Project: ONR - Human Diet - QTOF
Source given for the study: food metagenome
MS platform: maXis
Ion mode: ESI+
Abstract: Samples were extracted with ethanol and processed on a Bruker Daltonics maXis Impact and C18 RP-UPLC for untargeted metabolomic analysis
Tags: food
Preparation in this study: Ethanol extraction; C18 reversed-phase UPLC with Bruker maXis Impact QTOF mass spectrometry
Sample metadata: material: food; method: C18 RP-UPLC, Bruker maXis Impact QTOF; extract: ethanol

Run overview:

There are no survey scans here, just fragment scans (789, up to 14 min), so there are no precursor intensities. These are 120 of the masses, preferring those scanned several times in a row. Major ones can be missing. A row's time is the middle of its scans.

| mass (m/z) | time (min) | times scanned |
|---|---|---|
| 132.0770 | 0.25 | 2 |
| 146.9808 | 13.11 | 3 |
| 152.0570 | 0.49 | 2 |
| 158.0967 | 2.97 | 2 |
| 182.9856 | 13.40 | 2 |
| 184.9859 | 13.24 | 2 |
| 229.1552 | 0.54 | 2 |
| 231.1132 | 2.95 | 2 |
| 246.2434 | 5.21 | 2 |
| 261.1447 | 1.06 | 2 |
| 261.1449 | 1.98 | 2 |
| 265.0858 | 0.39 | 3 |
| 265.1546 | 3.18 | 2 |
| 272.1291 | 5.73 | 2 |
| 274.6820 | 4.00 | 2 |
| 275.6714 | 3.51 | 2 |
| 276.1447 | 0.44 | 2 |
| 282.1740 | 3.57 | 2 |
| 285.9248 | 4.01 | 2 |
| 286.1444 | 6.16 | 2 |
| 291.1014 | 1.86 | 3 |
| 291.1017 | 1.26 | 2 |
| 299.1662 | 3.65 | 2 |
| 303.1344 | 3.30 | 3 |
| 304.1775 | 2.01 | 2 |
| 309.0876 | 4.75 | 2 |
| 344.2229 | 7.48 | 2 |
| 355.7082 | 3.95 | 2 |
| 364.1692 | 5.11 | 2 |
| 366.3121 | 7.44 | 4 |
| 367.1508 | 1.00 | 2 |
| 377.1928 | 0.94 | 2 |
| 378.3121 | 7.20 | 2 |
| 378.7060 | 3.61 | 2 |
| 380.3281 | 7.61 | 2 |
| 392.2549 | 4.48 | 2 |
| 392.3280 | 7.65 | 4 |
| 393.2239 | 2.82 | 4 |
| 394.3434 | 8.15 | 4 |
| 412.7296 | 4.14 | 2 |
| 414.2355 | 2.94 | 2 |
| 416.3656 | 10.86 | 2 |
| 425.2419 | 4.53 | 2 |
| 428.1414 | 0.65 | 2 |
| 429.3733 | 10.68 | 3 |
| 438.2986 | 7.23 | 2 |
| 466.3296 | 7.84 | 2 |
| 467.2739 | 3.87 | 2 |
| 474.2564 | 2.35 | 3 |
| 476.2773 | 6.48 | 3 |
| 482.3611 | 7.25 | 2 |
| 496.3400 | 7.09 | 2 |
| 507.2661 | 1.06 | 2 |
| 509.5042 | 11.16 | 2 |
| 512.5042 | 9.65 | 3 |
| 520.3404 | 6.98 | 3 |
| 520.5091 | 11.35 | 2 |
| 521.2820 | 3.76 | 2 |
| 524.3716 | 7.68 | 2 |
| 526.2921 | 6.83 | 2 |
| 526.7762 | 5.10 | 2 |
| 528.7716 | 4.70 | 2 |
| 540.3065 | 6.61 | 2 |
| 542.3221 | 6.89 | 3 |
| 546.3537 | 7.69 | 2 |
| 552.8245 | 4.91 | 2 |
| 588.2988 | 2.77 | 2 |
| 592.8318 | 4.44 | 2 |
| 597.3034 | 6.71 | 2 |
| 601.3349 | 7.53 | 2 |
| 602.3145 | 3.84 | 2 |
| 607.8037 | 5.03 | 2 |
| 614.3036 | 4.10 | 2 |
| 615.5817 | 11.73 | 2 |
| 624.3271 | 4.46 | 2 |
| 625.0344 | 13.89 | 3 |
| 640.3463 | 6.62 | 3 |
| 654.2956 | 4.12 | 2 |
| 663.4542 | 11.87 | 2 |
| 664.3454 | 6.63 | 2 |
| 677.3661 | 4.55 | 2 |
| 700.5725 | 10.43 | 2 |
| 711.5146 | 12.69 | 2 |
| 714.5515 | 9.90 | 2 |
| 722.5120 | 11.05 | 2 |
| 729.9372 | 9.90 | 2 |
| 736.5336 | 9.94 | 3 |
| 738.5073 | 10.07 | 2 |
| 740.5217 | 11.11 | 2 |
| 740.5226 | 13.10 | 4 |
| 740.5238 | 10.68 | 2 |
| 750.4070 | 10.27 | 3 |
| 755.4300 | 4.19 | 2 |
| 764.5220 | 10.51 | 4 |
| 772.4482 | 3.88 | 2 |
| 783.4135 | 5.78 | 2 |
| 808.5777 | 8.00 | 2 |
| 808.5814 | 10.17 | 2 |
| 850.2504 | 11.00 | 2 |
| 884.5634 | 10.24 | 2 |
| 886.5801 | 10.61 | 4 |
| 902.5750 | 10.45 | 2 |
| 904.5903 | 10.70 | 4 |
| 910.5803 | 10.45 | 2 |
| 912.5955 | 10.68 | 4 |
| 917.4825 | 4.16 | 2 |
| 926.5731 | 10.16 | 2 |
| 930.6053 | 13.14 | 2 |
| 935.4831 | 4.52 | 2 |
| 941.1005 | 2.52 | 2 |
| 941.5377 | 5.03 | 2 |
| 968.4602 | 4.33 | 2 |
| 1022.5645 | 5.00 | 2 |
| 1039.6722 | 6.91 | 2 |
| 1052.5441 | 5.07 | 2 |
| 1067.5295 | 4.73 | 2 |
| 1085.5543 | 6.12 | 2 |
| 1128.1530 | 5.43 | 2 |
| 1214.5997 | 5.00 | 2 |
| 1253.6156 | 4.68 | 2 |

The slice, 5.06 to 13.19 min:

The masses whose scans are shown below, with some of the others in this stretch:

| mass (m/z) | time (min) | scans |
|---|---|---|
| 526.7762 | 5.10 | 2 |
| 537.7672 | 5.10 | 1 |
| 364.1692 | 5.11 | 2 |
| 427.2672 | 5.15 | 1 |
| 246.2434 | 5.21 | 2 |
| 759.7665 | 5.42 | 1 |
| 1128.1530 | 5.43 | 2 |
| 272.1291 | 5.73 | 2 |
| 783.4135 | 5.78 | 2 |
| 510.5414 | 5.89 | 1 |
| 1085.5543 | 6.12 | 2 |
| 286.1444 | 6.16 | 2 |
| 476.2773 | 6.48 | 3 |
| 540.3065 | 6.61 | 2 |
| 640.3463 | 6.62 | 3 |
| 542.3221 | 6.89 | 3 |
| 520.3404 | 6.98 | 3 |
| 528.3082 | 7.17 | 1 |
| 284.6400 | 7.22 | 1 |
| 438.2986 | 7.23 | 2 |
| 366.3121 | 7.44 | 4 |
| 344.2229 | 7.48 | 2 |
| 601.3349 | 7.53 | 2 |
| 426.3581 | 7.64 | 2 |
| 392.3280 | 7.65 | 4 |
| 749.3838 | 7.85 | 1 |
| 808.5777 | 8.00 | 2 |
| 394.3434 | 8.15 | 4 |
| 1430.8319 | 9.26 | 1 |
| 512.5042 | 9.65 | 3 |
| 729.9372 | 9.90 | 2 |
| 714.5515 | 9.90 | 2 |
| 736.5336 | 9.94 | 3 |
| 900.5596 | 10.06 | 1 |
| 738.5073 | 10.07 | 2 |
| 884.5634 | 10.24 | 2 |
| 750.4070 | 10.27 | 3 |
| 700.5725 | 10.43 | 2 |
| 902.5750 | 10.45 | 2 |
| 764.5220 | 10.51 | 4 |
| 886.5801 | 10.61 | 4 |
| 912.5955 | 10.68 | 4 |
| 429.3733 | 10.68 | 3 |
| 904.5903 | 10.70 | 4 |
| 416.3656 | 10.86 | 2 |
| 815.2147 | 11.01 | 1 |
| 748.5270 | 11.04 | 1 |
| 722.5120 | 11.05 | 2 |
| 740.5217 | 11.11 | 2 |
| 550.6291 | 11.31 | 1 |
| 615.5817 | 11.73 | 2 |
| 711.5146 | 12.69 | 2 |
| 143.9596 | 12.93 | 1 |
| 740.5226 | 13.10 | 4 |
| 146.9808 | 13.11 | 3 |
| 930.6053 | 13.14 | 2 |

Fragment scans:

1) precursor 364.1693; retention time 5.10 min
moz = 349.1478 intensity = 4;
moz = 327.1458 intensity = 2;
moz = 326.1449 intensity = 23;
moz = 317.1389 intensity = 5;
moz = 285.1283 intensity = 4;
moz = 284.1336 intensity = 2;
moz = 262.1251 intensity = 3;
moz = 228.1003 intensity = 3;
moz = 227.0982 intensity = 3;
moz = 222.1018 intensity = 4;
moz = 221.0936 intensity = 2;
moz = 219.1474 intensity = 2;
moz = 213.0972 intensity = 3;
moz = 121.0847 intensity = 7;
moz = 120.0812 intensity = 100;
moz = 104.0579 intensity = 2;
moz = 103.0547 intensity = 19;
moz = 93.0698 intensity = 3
Candidate ion formulas, none certain: C12H27N3NaO8+ 0.10. Small ions: 120.0812 C8H10N+, 103.0547 C8H7+.

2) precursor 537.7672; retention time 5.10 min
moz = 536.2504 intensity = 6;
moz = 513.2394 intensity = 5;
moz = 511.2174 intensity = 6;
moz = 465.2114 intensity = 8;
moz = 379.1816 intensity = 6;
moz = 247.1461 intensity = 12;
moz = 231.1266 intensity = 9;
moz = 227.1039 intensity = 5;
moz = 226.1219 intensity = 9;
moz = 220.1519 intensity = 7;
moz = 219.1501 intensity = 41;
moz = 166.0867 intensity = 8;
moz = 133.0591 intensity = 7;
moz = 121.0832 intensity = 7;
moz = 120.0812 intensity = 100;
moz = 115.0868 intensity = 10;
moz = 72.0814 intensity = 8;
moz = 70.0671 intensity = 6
Small ions: 120.0812 C8H10N+, 115.0868 C5H11N2O+, 72.0814 C4H10N+.

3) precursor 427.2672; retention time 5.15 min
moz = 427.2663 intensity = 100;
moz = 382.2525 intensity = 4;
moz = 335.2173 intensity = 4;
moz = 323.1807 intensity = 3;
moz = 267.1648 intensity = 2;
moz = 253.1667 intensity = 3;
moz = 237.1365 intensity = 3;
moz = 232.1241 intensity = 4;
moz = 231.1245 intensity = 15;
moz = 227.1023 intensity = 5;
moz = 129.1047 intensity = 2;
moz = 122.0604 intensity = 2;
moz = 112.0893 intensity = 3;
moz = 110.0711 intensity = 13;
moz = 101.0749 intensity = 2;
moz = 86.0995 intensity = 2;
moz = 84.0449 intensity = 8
Small ions: 122.0604 C7H8NO+, 110.0711 C5H8N3+, 84.0449 C4H6NO+.

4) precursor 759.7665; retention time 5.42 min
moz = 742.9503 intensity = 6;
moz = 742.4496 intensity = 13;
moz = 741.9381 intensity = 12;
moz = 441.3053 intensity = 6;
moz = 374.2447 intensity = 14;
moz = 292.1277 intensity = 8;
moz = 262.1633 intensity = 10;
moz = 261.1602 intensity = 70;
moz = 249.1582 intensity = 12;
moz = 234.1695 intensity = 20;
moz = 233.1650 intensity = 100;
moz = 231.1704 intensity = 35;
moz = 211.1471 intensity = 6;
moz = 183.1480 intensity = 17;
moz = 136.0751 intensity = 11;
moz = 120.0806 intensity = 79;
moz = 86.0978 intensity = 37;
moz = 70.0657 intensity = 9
Small ions: 120.0806 C8H10N+, 70.0657 C4H8N+.

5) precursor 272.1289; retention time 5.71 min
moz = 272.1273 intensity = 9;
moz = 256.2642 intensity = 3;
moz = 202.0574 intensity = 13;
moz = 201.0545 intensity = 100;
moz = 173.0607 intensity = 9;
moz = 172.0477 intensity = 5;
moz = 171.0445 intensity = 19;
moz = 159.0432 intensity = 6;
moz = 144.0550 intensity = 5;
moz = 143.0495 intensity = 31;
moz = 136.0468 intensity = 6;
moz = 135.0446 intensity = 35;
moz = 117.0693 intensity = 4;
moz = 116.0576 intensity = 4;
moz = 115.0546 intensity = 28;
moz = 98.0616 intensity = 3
Level 2: Piperyline | C16H17NO3 | [M+H]+ | O=C(C=CC=Cc1ccc2c(c1)OCO2)N1CCCC1. (Benzodioxoles).
Assigned peaks:
  272.1273 C16H18NO3+ precursor
  201.0545 C12H9O3+ from *C(=O)C=CC=Cc1ccc2c(c1)OCO2
  173.0607 C11H9O2+ from *C=CC=Cc1ccc2c(c1)OCO2
  171.0445 C11H7O2+ (loss of C5H11NO)
  143.0495 C10H7O+ (loss of C6H11NO2)
  135.0446 C8H7O2+ (loss of C8H11NO)
  117.0693 C9H9+ (loss of C7H9NO3)
  115.0546 C9H7+ (loss of C7H11NO3)

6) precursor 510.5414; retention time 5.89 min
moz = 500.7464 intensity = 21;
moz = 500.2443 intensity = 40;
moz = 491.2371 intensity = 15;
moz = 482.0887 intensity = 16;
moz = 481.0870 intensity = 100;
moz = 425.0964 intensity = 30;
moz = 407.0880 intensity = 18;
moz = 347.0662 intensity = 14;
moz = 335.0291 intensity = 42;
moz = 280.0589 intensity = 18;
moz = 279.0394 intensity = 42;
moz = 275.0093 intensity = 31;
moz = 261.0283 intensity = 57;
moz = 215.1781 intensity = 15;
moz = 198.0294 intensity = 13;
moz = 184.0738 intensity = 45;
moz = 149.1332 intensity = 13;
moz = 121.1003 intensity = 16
Small ions: 149.1332 C11H17+.

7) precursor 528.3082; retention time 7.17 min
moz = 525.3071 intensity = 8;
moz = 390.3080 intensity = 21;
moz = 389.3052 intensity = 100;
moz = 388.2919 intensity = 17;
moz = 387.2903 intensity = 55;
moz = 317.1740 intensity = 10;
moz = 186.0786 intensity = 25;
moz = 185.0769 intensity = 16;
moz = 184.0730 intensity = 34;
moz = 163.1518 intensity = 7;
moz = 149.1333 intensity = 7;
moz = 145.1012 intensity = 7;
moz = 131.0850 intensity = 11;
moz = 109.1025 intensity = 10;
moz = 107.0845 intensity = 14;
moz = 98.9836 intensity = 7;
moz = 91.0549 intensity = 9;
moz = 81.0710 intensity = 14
Best ion formula, uncertain: C27H47NO7P+. Confidence 0.71. Likely class: Glycerophospholipids.
Assigned peaks:
  389.3052 C25H41O3+ (loss of C2H6NO4P)
  387.2903 C25H39O3+ (loss of C2H8NO4P)
  317.1740 C12H30O7P+
  184.0730 C5H15NO4P+
  149.1333 C11H17+
  145.1012 C11H13+
  131.0850 C10H11+
  109.1025 C8H13+
  98.9836 H4O4P+
  91.0549 C7H7+
  81.0710 C6H9+

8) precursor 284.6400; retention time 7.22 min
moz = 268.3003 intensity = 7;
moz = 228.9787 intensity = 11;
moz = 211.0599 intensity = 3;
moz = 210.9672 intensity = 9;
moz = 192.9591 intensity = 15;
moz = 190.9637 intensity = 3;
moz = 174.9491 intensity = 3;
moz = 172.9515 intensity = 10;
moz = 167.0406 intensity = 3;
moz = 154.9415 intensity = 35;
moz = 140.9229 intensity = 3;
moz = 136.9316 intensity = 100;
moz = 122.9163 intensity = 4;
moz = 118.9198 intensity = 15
Likely inorganic or metal-containing ion. Confidence 0.80.

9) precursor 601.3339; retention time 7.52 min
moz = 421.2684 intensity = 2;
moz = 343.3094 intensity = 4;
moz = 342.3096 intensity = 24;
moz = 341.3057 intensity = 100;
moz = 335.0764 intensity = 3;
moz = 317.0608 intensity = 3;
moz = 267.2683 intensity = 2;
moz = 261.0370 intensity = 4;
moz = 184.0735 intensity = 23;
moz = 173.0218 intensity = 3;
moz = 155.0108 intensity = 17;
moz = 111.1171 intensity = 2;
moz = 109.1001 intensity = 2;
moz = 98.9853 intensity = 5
Probably LPI 18:0, C27H53O12P, as [M+H]+. Confidence 0.77.
Assigned peaks:
  341.3057 C21H41O3+
  155.0108 C3H8O5P+
  98.9853 H4O4P+

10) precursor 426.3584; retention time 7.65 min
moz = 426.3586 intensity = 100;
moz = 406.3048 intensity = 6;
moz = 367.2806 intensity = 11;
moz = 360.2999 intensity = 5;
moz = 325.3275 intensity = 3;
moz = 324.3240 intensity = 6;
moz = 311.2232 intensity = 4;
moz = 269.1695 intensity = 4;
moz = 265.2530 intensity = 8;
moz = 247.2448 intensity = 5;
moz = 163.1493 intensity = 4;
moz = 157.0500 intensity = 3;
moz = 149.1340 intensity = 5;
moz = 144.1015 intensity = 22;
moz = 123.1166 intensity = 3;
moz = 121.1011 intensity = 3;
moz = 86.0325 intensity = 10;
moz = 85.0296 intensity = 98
Ion formula C25H48NO4+; adduct and structure open. Confidence 0.98. Likely class: Fatty Acyls. A better scan would help confirm this.
Assigned peaks:
  426.3586 C25H48NO4+ precursor
  265.2530 C18H33O+ (loss of C7H15NO3)
  144.1015 C7H14NO2+
  85.0296 C4H5O2+

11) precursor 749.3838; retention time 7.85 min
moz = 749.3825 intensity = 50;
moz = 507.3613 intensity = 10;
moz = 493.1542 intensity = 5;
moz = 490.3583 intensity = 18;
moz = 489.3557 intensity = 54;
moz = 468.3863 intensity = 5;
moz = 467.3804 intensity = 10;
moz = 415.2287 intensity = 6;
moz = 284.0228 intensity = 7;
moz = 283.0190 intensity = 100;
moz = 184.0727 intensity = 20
A weak lead: PI 25:1;O, C34H63O14P, [M+Na]+. Confidence 0.80.
Assigned peaks:
  749.3825 C34H63NaO14P+ precursor
  507.3613 C30H52O4P+
  489.3557 C28H50NaO5+
  283.0190 C6H13NaO9P+

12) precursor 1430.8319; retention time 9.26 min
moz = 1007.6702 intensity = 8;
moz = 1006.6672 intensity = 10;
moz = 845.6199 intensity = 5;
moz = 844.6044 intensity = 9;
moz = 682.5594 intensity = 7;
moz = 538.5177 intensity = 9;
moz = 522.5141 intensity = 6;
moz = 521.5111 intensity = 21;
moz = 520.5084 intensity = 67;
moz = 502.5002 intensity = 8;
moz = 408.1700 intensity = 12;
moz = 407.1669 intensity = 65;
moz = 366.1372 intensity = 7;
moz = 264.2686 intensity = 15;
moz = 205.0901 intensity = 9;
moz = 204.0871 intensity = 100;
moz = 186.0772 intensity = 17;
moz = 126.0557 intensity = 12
C68H124N3O28+; most likely C68H123N3O28 as [M+H]+. No structure assigned. Confidence 0.97. Likely class: Sphingolipids.
Assigned peaks:
  1007.6702 C56H95O15+
  502.5002 C34H64NO+
  366.1372 C9H24N3O12+
  264.2686 C18H34N+
  204.0871 C8H14NO5+
  186.0772 C8H12NO4+
  126.0557 C6H8NO2+
Possible structures for C68H123N3O28 [M+H]+ (probability):
  Forssman d18:1/16:0, CCCCCCCCCCCCCC=CC(O)C(COC1OC(CO)C(OC2OC(CO)C(OC3OC(CO)C(O)C(OC4OC(CO)C(O)C(OC5OC(CO)C(O)C(O)C5NC(C)=O)C4NC(C)=O)C3O)C(O)C2O)C(O)C1O)NC(=O)CCCCCCCCCCCCCCC: 0.19
  i-Forssman d18:1/16:0, CCCCCCCCCCCCCC=CC(O)C(COC1OC(CO)C(OC2OC(CO)C(O)C(OC3OC(CO)C(O)C(OC4OC(CO)C(O)C(OC5OC(CO)C(O)C(O)C5NC(C)=O)C4NC(C)=O)C3O)C2O)C(O)C1O)NC(=O)CCCCCCCCCCCCCCC: 0.17
  CCCCCCCCCCCCCC=CC(O)C(COC1OC(CO)C(OC2OC(CO)C(OC3OC(CO)C(O)C(OC4OC(COC5OC(CO)C(O)C(O)C5NC(C)=O)C(O)C(O)C4NC(C)=O)C3O)C(O)C2O)C(O)C1O)NC(=O)CCCCCCCCCCCCCCC: 0.04
  something else: 0.60

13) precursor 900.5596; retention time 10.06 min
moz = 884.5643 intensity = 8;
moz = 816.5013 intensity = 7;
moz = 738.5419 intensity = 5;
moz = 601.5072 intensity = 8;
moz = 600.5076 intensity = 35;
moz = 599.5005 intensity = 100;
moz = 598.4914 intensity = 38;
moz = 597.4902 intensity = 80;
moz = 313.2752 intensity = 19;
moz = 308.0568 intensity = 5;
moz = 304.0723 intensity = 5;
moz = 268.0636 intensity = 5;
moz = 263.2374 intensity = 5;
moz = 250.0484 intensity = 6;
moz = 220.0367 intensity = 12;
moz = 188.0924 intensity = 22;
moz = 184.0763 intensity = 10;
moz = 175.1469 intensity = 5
C47H83NO13P+; most likely C47H82NO13P as [M+H]+. No structure assigned.

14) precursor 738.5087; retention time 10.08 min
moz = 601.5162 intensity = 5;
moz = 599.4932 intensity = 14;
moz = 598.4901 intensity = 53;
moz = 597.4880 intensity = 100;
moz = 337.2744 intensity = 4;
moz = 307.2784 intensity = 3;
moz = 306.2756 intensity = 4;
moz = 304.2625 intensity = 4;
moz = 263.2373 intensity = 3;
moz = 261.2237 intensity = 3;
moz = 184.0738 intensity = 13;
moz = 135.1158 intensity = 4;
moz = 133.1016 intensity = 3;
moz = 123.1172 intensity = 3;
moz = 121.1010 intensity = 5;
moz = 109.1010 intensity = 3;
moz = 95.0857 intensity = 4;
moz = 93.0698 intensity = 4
Ion formula C41H73NO8P+; adduct and structure open.

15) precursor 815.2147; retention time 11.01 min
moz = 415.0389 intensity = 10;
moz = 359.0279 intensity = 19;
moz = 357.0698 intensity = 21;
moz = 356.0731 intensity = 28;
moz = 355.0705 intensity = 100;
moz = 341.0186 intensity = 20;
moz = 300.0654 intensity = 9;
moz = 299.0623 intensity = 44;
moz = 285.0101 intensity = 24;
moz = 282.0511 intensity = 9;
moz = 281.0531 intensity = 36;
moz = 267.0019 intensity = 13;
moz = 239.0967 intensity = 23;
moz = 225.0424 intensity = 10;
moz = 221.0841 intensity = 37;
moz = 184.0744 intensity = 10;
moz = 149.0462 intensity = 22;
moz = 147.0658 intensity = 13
Small ions: 149.0462 C6H5N4O+, 147.0658 C6H11O4+.

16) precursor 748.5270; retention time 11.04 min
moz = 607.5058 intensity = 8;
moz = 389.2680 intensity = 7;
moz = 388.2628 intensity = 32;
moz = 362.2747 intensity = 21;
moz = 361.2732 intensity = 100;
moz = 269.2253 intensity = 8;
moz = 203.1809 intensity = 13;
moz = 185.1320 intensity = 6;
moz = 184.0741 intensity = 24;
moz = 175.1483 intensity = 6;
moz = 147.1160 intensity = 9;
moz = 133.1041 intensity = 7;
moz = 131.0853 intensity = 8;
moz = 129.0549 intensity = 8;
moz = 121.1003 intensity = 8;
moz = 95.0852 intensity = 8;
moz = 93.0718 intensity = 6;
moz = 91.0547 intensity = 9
Ion formula C43H75NO7P+; adduct and structure open.

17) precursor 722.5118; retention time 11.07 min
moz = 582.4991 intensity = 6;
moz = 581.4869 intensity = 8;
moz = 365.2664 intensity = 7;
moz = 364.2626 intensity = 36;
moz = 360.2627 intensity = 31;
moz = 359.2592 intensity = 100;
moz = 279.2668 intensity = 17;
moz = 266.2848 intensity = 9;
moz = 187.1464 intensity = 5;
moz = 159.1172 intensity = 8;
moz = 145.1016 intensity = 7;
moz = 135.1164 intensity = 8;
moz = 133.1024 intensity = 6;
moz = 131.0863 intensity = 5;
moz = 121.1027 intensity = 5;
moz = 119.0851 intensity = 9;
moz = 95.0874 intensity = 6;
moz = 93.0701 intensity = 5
A weak lead: PE O-36:6, C41H72NO7P, [M+H]+. Confidence 0.61.
Assigned peaks:
  364.2626 C18H39NO4P+
  359.2592 C23H35O3+
  266.2848 C18H36N+
  159.1172 C12H15+
  145.1016 C11H13+
  135.1164 C10H15+
  133.1024 C10H13+
  131.0863 C10H11+
  119.0851 C9H11+
  93.0701 C7H9+

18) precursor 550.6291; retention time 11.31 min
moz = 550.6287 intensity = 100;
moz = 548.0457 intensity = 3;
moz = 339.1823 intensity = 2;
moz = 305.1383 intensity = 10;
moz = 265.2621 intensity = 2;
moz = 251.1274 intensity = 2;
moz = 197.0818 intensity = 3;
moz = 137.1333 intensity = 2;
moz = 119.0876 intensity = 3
Best ion formula, uncertain: C38H80N+.

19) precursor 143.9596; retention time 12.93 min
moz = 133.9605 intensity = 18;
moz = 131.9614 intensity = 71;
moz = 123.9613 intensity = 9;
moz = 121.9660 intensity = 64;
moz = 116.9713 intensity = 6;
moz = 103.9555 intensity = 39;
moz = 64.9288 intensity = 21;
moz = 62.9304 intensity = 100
Likely inorganic or metal-containing ion. Confidence 0.80.

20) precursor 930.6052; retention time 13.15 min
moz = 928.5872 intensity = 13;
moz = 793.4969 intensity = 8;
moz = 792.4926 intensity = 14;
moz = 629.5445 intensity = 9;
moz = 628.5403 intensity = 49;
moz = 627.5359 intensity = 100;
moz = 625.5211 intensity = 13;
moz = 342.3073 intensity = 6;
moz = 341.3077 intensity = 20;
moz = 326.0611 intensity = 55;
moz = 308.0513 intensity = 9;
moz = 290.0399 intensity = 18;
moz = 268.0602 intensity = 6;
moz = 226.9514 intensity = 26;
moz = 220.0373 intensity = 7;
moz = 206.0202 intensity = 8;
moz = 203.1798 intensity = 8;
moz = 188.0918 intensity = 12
[M+H]+ of C49H88NO13P; a weak lead is CCCCCC=CCC=CCC=CCC=CCCCC(=O)OC(COC(=O)CCCCCCCCCCCCCCCCC)COP(=O)(O)OCCNCC1(O)OCC(O)C(O)C1O or something close to it. Confidence 0.51. Likely class: Glycerophospholipids.
Assigned peaks:
  627.5359 C41H71O4+
  625.5211 C41H69O4+
  341.3077 C24H39N+•
  268.0602 C15H10NO4+
  220.0373 C7H11NO5P+
  203.1798 C15H23+
  188.0918 C8H14NO4+

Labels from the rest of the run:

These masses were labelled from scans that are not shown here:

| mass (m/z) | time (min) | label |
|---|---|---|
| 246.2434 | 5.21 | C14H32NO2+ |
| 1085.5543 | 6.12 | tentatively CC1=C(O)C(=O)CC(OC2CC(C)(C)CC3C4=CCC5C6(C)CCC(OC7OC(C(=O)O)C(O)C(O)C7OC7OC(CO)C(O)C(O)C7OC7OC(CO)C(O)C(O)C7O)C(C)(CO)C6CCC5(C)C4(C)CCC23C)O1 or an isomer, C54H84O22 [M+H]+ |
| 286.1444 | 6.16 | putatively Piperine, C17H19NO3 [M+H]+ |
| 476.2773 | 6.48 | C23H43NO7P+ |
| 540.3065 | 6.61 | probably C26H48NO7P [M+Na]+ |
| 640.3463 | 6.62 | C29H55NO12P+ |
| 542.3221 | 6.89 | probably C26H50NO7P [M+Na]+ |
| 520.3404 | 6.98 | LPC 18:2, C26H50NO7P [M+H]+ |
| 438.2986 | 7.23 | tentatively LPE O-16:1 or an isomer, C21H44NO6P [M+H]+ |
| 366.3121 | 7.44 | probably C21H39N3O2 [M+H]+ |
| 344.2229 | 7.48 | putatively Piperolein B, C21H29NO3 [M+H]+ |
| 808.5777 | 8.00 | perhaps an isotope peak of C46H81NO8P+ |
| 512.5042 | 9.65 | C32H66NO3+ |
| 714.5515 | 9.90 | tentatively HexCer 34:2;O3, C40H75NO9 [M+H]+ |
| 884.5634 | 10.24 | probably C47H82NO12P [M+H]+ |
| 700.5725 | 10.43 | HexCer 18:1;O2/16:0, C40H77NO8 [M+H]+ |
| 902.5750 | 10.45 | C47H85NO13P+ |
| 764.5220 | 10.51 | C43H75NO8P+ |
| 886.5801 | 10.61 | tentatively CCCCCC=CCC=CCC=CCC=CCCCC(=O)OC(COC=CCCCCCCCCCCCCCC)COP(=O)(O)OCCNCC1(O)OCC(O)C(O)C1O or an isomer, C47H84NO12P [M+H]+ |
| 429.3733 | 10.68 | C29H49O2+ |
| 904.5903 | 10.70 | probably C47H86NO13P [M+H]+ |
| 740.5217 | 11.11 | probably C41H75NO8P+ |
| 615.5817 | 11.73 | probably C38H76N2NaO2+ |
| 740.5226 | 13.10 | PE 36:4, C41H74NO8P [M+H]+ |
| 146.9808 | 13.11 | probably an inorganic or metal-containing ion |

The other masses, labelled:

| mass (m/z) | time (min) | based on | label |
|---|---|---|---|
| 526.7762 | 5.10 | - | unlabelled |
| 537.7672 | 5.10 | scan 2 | unlabelled |
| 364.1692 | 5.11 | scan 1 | unlabelled |
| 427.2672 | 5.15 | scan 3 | unlabelled |
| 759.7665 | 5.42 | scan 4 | unlabelled |
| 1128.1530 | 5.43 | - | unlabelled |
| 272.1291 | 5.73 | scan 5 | putatively Piperyline, C16H17NO3 [M+H]+ |
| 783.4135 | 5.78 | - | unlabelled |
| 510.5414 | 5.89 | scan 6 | unlabelled |
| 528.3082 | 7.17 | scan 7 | tentatively C27H47NO7P+ |
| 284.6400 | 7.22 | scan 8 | probably an inorganic or metal-containing ion |
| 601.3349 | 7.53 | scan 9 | likely LPI 18:0, C27H53O12P [M+H]+ |
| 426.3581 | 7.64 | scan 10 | probably C25H48NO4+ |
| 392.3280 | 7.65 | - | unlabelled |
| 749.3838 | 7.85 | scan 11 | tentatively PI 25:1;O, C34H63O14P [M+Na]+ |
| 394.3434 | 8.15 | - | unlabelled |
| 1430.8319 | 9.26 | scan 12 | probably C68H123N3O28 [M+H]+ |
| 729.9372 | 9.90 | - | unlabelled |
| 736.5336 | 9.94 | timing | probably [M+Na]+ of the molecule that gives 714.5515 (tentatively HexCer 34:2;O3) |
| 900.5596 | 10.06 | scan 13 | probably C47H82NO13P [M+H]+ |
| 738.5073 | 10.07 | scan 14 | probably C41H73NO8P+ |
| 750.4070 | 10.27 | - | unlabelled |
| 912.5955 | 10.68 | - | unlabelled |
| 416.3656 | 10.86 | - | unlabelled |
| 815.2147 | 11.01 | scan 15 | unlabelled |
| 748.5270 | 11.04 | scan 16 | probably C43H75NO7P+ |
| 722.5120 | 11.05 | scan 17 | tentatively PE O-36:6, C41H72NO7P [M+H]+ |
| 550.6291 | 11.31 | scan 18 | tentatively C38H80N+ |
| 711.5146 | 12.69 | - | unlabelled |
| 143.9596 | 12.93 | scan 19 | probably an inorganic or metal-containing ion |
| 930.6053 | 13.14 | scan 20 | tentatively CCCCCC=CCC=CCC=CCC=CCCCC(=O)OC(COC(=O)CCCCCCCCCCCCCCCCC)COP(=O)(O)OCCNCC1(O)OCC(O)C(O)C1O or an isomer, C49H88NO13P [M+H]+ |

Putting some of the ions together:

- At 9.90 min, 2 masses probably come from one molecule, tentatively HexCer 34:2;O3 (C40H75NO9): 714.5515 [M+H]+ and 736.5336 [M+Na]+.